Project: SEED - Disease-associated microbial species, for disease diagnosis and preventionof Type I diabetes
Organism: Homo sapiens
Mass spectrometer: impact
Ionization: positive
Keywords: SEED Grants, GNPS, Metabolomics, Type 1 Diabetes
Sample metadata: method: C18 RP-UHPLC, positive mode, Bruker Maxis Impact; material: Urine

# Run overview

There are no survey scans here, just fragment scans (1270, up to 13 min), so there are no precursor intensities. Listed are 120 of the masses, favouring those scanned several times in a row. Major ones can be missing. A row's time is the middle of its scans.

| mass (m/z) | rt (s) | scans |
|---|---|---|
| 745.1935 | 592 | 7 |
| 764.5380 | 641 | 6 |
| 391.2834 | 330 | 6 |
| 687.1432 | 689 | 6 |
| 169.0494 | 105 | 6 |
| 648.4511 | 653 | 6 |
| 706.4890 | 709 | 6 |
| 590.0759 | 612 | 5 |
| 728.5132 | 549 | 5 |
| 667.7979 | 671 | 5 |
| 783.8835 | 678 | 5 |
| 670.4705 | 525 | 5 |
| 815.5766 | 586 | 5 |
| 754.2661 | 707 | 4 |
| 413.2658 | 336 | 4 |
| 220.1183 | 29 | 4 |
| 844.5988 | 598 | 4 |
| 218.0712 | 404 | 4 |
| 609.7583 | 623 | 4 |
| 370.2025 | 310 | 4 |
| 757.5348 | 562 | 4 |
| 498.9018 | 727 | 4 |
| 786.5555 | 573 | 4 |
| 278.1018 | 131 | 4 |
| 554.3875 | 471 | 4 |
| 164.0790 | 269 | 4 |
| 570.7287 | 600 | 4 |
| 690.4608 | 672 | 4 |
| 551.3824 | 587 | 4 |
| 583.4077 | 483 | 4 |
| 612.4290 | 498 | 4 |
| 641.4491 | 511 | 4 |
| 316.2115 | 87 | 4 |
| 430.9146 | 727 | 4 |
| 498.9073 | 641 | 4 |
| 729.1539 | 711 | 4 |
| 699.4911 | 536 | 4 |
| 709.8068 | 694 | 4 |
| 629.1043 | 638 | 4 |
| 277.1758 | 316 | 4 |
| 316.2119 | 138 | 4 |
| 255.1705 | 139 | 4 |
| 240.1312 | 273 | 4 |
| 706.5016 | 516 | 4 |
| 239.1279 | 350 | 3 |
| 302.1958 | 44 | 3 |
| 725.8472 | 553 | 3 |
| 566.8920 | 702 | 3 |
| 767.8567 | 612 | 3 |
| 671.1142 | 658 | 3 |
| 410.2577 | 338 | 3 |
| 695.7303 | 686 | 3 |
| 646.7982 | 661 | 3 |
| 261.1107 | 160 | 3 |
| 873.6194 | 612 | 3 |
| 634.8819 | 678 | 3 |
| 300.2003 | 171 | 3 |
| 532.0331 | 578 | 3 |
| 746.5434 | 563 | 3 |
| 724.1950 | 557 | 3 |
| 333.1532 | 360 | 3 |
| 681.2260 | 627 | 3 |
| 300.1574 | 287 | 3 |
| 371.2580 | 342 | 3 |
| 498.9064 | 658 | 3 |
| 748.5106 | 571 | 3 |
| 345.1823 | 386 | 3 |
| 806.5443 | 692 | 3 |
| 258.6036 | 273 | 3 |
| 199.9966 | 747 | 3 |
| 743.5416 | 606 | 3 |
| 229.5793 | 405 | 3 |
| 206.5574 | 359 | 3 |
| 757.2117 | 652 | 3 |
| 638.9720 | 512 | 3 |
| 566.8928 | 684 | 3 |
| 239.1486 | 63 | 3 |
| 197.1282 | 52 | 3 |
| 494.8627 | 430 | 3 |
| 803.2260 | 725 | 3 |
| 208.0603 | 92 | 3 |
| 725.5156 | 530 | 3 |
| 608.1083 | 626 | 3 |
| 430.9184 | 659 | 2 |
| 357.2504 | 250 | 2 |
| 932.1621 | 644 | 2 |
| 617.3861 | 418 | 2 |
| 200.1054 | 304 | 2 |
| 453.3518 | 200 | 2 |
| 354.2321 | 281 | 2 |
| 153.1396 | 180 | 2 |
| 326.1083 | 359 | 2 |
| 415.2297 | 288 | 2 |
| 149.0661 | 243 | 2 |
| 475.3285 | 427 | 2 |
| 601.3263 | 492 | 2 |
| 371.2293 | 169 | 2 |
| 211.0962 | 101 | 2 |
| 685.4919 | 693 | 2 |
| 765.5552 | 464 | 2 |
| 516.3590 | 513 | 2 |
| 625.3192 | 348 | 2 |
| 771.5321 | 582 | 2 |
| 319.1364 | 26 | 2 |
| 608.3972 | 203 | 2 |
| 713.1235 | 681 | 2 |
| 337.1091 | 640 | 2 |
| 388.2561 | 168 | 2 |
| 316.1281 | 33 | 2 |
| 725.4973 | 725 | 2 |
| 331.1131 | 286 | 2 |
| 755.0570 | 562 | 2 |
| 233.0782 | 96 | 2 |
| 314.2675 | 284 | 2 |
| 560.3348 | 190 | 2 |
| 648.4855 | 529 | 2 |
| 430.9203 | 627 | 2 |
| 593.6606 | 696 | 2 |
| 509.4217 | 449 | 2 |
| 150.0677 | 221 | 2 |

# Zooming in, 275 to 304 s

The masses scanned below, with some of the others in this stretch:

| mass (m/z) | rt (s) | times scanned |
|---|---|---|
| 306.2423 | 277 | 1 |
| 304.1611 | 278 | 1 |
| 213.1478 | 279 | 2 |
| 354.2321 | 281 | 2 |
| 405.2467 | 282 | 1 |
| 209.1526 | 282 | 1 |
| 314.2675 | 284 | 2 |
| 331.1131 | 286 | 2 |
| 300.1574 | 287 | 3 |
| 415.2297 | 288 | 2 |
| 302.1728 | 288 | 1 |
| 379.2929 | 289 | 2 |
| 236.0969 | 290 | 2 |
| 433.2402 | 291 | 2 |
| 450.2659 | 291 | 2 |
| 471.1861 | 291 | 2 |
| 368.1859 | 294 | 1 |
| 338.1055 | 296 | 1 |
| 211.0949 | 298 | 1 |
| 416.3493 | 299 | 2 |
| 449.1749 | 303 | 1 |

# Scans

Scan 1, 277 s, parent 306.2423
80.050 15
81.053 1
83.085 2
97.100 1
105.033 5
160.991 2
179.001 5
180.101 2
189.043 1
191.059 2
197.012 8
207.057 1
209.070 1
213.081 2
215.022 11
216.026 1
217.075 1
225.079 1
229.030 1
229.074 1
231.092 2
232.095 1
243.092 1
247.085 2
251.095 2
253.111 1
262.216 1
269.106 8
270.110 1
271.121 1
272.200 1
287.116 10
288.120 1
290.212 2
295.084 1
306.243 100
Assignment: Ion formula probably C19H32NO2+.

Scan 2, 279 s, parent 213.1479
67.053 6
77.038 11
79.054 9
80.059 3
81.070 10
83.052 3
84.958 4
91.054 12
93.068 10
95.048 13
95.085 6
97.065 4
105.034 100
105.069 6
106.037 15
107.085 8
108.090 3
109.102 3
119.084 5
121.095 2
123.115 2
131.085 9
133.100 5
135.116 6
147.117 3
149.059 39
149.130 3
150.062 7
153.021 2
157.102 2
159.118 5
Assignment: Composition C12H21O3+; not identified further.
Assigned peaks: 159.118: C12H15+ loss of 3 H2O; 135.116: C10H15+ loss of C2H6O3; 133.100: C10H13+; 131.085: C10H11+; 119.084: C9H11+; 107.085: C8H11+; 105.069: C8H9+; 105.034: C7H5O+; 97.065: C6H9O+; 95.085: C7H11+; 95.048: C6H7O+; 93.068: C7H9+; 91.054: C7H7+; 81.070: C6H9+; 79.054: C6H7+; 77.038: C6H5+; 67.053: C5H7+

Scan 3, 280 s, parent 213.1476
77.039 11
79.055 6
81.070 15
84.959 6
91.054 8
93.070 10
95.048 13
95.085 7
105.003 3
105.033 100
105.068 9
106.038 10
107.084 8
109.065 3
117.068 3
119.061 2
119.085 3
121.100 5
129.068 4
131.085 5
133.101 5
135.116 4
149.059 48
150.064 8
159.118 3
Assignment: Composition C12H21O3+; not identified further.
Assigned peaks: 135.116: C10H15+ loss of C2H6O3; 133.101: C10H13+; 131.085: C10H11+; 121.100: C9H13+ loss of C3H8O3; 107.084: C8H11+; 105.068: C8H9+; 105.033: C7H5O+; 95.085: C7H11+; 95.048: C6H7O+; 93.070: C7H9+; 91.054: C7H7+; 81.070: C6H9+; 79.055: C6H7+; 77.039: C6H5+

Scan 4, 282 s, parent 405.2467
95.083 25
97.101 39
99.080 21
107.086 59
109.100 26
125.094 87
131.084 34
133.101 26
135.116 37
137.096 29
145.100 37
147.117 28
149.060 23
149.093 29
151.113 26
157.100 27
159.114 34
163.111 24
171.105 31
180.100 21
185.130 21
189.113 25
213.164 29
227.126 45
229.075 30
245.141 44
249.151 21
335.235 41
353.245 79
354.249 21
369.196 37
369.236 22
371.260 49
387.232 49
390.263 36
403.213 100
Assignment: Composition C20H37O8+; not identified further. A better scan would help confirm this.

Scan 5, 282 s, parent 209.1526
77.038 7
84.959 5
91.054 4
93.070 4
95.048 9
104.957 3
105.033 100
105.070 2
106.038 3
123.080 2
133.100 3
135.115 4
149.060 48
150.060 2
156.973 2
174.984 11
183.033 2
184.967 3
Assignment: Composition C13H21O2+; not identified further.
Assigned peaks: 105.033: C7H5O+; 95.048: C6H7O+; 91.054: C7H7+; 77.038: C6H5+

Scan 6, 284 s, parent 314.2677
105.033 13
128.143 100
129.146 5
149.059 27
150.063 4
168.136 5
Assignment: Composition C18H36NO3+; not identified further.
Assigned peaks: 128.143: C8H18N+; 105.033: C7H5O+

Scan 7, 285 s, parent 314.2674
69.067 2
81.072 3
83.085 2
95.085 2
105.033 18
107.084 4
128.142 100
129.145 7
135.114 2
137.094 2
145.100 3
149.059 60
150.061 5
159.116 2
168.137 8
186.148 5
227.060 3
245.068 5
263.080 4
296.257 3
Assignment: Ion formula probably C18H36NO3+. A better scan would help confirm this.
Assigned peaks: 186.148: C10H20NO2+; 168.137: C10H18NO+; 128.142: C8H18N+; 105.033: C7H5O+

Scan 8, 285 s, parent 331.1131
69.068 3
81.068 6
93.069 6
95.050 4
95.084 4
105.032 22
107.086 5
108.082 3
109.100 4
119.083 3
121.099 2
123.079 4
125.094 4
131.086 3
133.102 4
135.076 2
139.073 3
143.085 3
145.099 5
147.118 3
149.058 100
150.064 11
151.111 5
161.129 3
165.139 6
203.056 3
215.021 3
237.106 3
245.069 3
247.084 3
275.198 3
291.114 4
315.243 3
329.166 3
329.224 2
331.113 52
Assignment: Likely formula C16H20O6 ([M+Na]+, ion C16H20NaO6+).
Chance of each structure for C16H20O6 [M+Na]+: 9% 2-[2-(2-prop-2-enoyloxyethoxy)ethoxy]ethyl benzoate, C=CC(=O)OCCOCCOCCOC(=O)c1ccccc1; 8% CCOC(=O)CC1(C2(c3ccccc3)OCCO2)OCCO1; 83% not listed
Assigned peaks: 331.113: C16H20NaO6+ precursor; 133.102: C10H13+; 107.086: C8H11+; 93.069: C7H9+

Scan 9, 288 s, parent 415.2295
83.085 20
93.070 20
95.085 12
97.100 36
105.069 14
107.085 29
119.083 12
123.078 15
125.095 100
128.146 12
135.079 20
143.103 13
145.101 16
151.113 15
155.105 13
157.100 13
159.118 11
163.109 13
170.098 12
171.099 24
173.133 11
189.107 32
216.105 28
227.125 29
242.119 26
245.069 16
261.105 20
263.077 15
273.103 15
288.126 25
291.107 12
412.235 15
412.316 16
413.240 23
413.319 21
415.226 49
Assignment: Ion formula probably C21H35O8+. A better scan would help confirm this.
Assigned peaks: 291.107: C12H19O8+; 263.077: C10H15O8+; 227.125: C12H19O4+; 173.133: C13H17+; 159.118: C12H15+; 157.100: C12H13+; 155.105: C9H15O2+; 151.113: C10H15O+; 145.101: C11H13+; 135.079: C9H11O+; 125.095: C8H13O+; 123.078: C8H11O+; 119.083: C9H11+; 107.085: C8H11+; 105.069: C8H9+; 97.100: C7H13+; 95.085: C7H11+; 93.070: C7H9+; 83.085: C6H11+

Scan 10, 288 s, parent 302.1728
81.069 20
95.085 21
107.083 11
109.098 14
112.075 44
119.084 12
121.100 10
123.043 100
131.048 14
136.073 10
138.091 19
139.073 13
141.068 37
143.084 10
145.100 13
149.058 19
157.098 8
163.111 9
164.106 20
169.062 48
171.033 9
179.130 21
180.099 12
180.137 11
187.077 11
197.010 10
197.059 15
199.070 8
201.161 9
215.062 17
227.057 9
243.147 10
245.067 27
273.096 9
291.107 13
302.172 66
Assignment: Likely formula C18H23NO3 ([M+H]+, ion C18H24NO3+). A better scan would help confirm this.
Chance of each structure for C18H23NO3 [M+H]+: 12% O=C(C=CC=CCCc1ccc(O)c(O)c1)N1CCCCC1 (in silico); 88% not listed
Assigned peaks: 302.172: C18H24NO3+ precursor; 180.137: C11H18NO+; 164.106: C10H14NO+; 163.111: C11H15O+; 149.058: C9H9O2+; 145.100: C11H13+; 143.084: C11H11+; 141.068: C11H9+; 139.073: C8H11O2+; 138.091: C8H12NO+; 136.073: C8H10NO+; 131.048: C9H7O+; 123.043: C7H7O2+; 121.100: C9H13+; 119.084: C9H11+; 112.075: C6H10NO+; 107.083: C8H11+; 95.085: C7H11+; 81.069: C6H9+

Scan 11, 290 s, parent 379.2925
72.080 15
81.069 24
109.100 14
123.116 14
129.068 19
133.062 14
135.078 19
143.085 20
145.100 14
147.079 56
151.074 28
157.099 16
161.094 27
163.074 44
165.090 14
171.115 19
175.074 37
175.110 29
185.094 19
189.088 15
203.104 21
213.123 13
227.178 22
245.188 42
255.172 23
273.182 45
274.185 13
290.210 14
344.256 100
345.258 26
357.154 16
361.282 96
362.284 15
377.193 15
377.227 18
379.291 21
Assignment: Likely formula C22H38N2O3 ([M+H]+, ion C22H39N2O3+).
Assigned peaks: 379.291: C22H39N2O3+ precursor; 361.282: C22H37N2O2+ loss of H2O; 344.256: C22H34NO2+ loss of H2O + NH3; 290.210: C18H28NO2+ loss of C4H11NO; 255.172: C13H23N2O3+; 213.123: C10H17N2O3+; 203.104: C13H15O2+; 175.110: C12H15O+; 175.074: C11H11O2+; 171.115: C13H15+; 165.090: C10H13O2+; 163.074: C10H11O2+; 161.094: C11H13O+; 151.074: C9H11O2+; 147.079: C10H11O+; 145.100: C11H13+; 143.085: C11H11+; 135.078: C9H11O+; 133.062: C4H9N2O3+; 129.068: C10H9+; 123.116: C9H15+; 109.100: C8H13+; 81.069: C6H9+; 72.080: C4H10N+

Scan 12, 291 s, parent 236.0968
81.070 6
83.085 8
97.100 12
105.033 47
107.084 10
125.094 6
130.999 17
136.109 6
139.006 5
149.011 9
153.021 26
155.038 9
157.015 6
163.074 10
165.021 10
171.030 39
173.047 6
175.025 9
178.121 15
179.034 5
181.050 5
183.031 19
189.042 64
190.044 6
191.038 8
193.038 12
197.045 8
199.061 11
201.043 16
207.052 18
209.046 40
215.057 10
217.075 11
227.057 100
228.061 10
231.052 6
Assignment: Probably not a sample metabolite as such: calcium adduct ion, CaC11H18NO2+.

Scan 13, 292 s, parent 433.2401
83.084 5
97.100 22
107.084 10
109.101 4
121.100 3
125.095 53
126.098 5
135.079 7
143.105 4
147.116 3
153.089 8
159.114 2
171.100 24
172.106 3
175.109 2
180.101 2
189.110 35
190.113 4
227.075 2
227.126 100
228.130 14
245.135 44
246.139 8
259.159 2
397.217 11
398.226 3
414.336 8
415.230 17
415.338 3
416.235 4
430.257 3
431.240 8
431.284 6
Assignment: Ion formula probably C21H37O9+.
Assigned peaks: 415.230: C21H35O8+ loss of H2O; 397.217: C21H33O7+ loss of 2 H2O; 245.135: C12H21O5+; 227.126: C12H19O4+; 189.110: C9H17O4+; 171.100: C9H15O3+; 153.089: C9H13O2+; 135.079: C9H11O+; 125.095: C8H13O+; 107.084: C8H11+; 97.100: C7H13+; 83.084: C6H11+

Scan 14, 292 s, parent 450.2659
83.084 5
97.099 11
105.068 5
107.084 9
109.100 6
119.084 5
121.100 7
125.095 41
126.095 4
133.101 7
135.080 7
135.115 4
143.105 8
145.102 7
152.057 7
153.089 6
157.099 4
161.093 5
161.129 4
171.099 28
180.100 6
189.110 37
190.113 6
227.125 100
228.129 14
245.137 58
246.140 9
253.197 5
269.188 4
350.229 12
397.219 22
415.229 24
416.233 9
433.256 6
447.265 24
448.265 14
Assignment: Ion formula probably C21H40NO9+.
Assigned peaks: 415.229: C21H35O8+ loss of H2O + NH3; 397.219: C21H33O7+ loss of 2 H2O + NH3; 269.188: C19H25O+; 253.197: C19H25+; 245.137: C12H21O5+; 227.125: C12H19O4+; 189.110: C9H17O4+; 180.100: C10H14NO2+; 171.099: C9H15O3+; 157.099: C12H13+; 153.089: C9H13O2+; 145.102: C11H13+; 143.105: C8H15O2+; 135.080: C9H11O+; 133.101: C10H13+; 125.095: C8H13O+; 121.100: C9H13+; 119.084: C9H11+; 109.100: C8H13+; 107.084: C8H11+; 105.068: C8H9+; 83.084: C6H11+

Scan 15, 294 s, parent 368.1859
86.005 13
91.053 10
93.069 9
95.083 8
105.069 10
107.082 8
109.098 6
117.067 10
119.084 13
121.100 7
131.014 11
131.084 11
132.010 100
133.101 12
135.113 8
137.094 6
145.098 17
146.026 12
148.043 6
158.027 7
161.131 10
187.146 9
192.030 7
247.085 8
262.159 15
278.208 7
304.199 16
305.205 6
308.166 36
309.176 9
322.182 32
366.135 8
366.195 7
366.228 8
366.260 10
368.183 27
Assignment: Likely formula C19H29NO4S ([M+H]+, ion C19H30NO4S+). A better scan would help confirm this.
Assigned peaks: 322.182: C18H28NO2S+ loss of CH2O2; 308.166: C17H26NO2S+ loss of C2H4O2; 278.208: C17H28NO2+ loss of C2H2O2S; 187.146: C14H19+; 161.131: C12H17+; 158.027: C6H8NO2S+; 148.043: C5H10NO2S+; 146.026: C5H8NO2S+; 137.094: C9H13O+; 133.101: C10H13+; 132.010: C4H6NO2S+; 131.084: C10H11+; 121.100: C9H13+; 119.084: C9H11+; 105.069: C8H9+; 93.069: C7H9+; 91.053: C7H7+; 86.005: C3H4NS+

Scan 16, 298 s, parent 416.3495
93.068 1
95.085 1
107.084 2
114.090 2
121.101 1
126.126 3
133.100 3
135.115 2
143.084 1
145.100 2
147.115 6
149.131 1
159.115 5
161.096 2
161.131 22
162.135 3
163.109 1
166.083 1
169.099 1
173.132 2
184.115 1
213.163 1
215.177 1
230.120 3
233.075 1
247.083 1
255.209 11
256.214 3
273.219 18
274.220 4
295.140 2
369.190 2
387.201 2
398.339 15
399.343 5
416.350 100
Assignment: [M+H]+ of C27H45NO2. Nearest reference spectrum Tomatidine, CC1CCC2(NC1)OC1CC3C4CCC5CC(O)CCC5(C)C4CCC3(C)C1C2C; the fit is partial, so an isomer is as likely.
Assigned peaks: 416.350: C27H46NO2+ precursor; 398.339: C27H44NO+ loss of H2O; 273.219: C19H29O+; 255.209: C19H27+; 161.131: C12H17+; 159.115: C12H15+; 147.115: C11H15+; 145.100: C11H13+; 135.115: C10H15+; 126.126: C8H16N+; 114.090: C6H12NO+; 107.084: C8H11+

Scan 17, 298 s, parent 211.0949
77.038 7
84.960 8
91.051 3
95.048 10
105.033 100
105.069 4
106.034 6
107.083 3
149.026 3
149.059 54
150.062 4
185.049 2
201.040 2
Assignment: Tentatively 2-(2-Hydroxyethoxy)ethyl benzoate, O=C(OCCOCCO)c1ccccc1 (C11H14O4, [M+H]+).
Chance of each structure for C11H14O4 [M+H]+: 50% 2-(2-Hydroxyethoxy)ethyl benzoate, O=C(OCCOCCO)c1ccccc1; 50% not listed
Assigned peaks: 149.059: C9H9O2+ loss of C2H6O2; 105.033: C7H5O+; 95.048: C6H7O+; 77.038: C6H5+

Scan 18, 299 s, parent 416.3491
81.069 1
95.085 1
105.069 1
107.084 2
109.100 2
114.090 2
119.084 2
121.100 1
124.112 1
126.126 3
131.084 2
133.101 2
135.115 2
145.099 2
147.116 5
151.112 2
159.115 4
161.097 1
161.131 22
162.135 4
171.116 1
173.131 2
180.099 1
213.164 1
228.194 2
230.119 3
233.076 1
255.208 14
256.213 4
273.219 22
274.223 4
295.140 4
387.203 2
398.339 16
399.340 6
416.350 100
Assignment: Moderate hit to Tomatidine, CC1CCC2(NC1)OC1CC3C4CCC5CC(O)CCC5(C)C4CCC3(C)C1C2C; C27H45NO2 as [M+H]+. The formula is firmer than the structure.
Assigned peaks: 416.350: C27H46NO2+ precursor; 398.339: C27H44NO+ loss of H2O; 273.219: C19H29O+; 255.208: C19H27+; 161.131: C12H17+; 159.115: C12H15+; 147.116: C11H15+; 135.115: C10H15+; 126.126: C8H16N+; 124.112: C8H14N+; 114.090: C6H12NO+; 107.084: C8H11+

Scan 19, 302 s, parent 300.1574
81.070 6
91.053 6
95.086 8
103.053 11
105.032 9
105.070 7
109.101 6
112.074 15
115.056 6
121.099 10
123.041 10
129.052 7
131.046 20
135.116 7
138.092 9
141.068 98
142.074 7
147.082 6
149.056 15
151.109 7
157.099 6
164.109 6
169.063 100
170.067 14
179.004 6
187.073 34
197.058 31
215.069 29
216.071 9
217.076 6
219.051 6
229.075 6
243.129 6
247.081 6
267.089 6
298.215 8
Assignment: Tentatively O=C(C=CC=CC=Cc1ccc(O)c(O)c1)N1CCCCC1 (C18H21NO3, [M+H]+).
Chance of each structure for C18H21NO3 [M+H]+: 65% O=C(C=CC=CC=Cc1ccc(O)c(O)c1)N1CCCCC1; 35% not listed
Assigned peaks: 215.069: C13H11O3+ loss of C5H11N; 197.058: C13H9O2+; 187.073: C12H11O2+; 169.063: C12H9O+; 157.099: C12H13+; 151.109: C10H15O+; 147.082: C10H11O+; 141.068: C11H9+; 138.092: C8H12NO+; 135.116: C10H15+; 121.099: C9H13+; 115.056: C9H7+; 112.074: C6H10NO+; 109.101: C8H13+; 105.070: C8H9+; 105.032: C7H5O+; 103.053: C8H7+; 95.086: C7H11+; 91.053: C7H7+; 81.070: C6H9+

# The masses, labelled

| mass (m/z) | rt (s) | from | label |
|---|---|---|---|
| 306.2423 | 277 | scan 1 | tentatively C19H32NO2+ |
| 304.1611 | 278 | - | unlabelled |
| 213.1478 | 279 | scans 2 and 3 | C12H21O3+ |
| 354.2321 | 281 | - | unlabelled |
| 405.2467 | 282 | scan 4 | probably C20H37O8+ |
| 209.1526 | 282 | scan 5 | C13H21O2+ |
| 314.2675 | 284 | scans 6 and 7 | C18H36NO3+ |
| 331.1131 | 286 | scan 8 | probably C16H20O6 [M+Na]+ |
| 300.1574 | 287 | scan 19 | tentatively O=C(C=CC=CC=Cc1ccc(O)c(O)c1)N1CCCCC1, C18H21NO3 [M+H]+ |
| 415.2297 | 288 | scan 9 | tentatively C21H35O8+ |
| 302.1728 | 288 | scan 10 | probably C18H23NO3 [M+H]+ |
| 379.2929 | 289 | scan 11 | probably C22H38N2O3 [M+H]+ |
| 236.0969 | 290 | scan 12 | probably a calcium adduct ion |
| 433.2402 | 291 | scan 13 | tentatively C21H37O9+ |
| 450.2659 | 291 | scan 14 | tentatively C21H40NO9+ |
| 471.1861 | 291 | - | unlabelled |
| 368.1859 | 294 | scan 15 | probably C19H29NO4S [M+H]+ |
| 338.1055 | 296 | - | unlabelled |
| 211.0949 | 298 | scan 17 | tentatively 2-(2-Hydroxyethoxy)ethyl benzoate, C11H14O4 [M+H]+, usually a lab contaminant |
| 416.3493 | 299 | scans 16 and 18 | tentatively Tomatidine or an isomer, C27H45NO2 [M+H]+ |
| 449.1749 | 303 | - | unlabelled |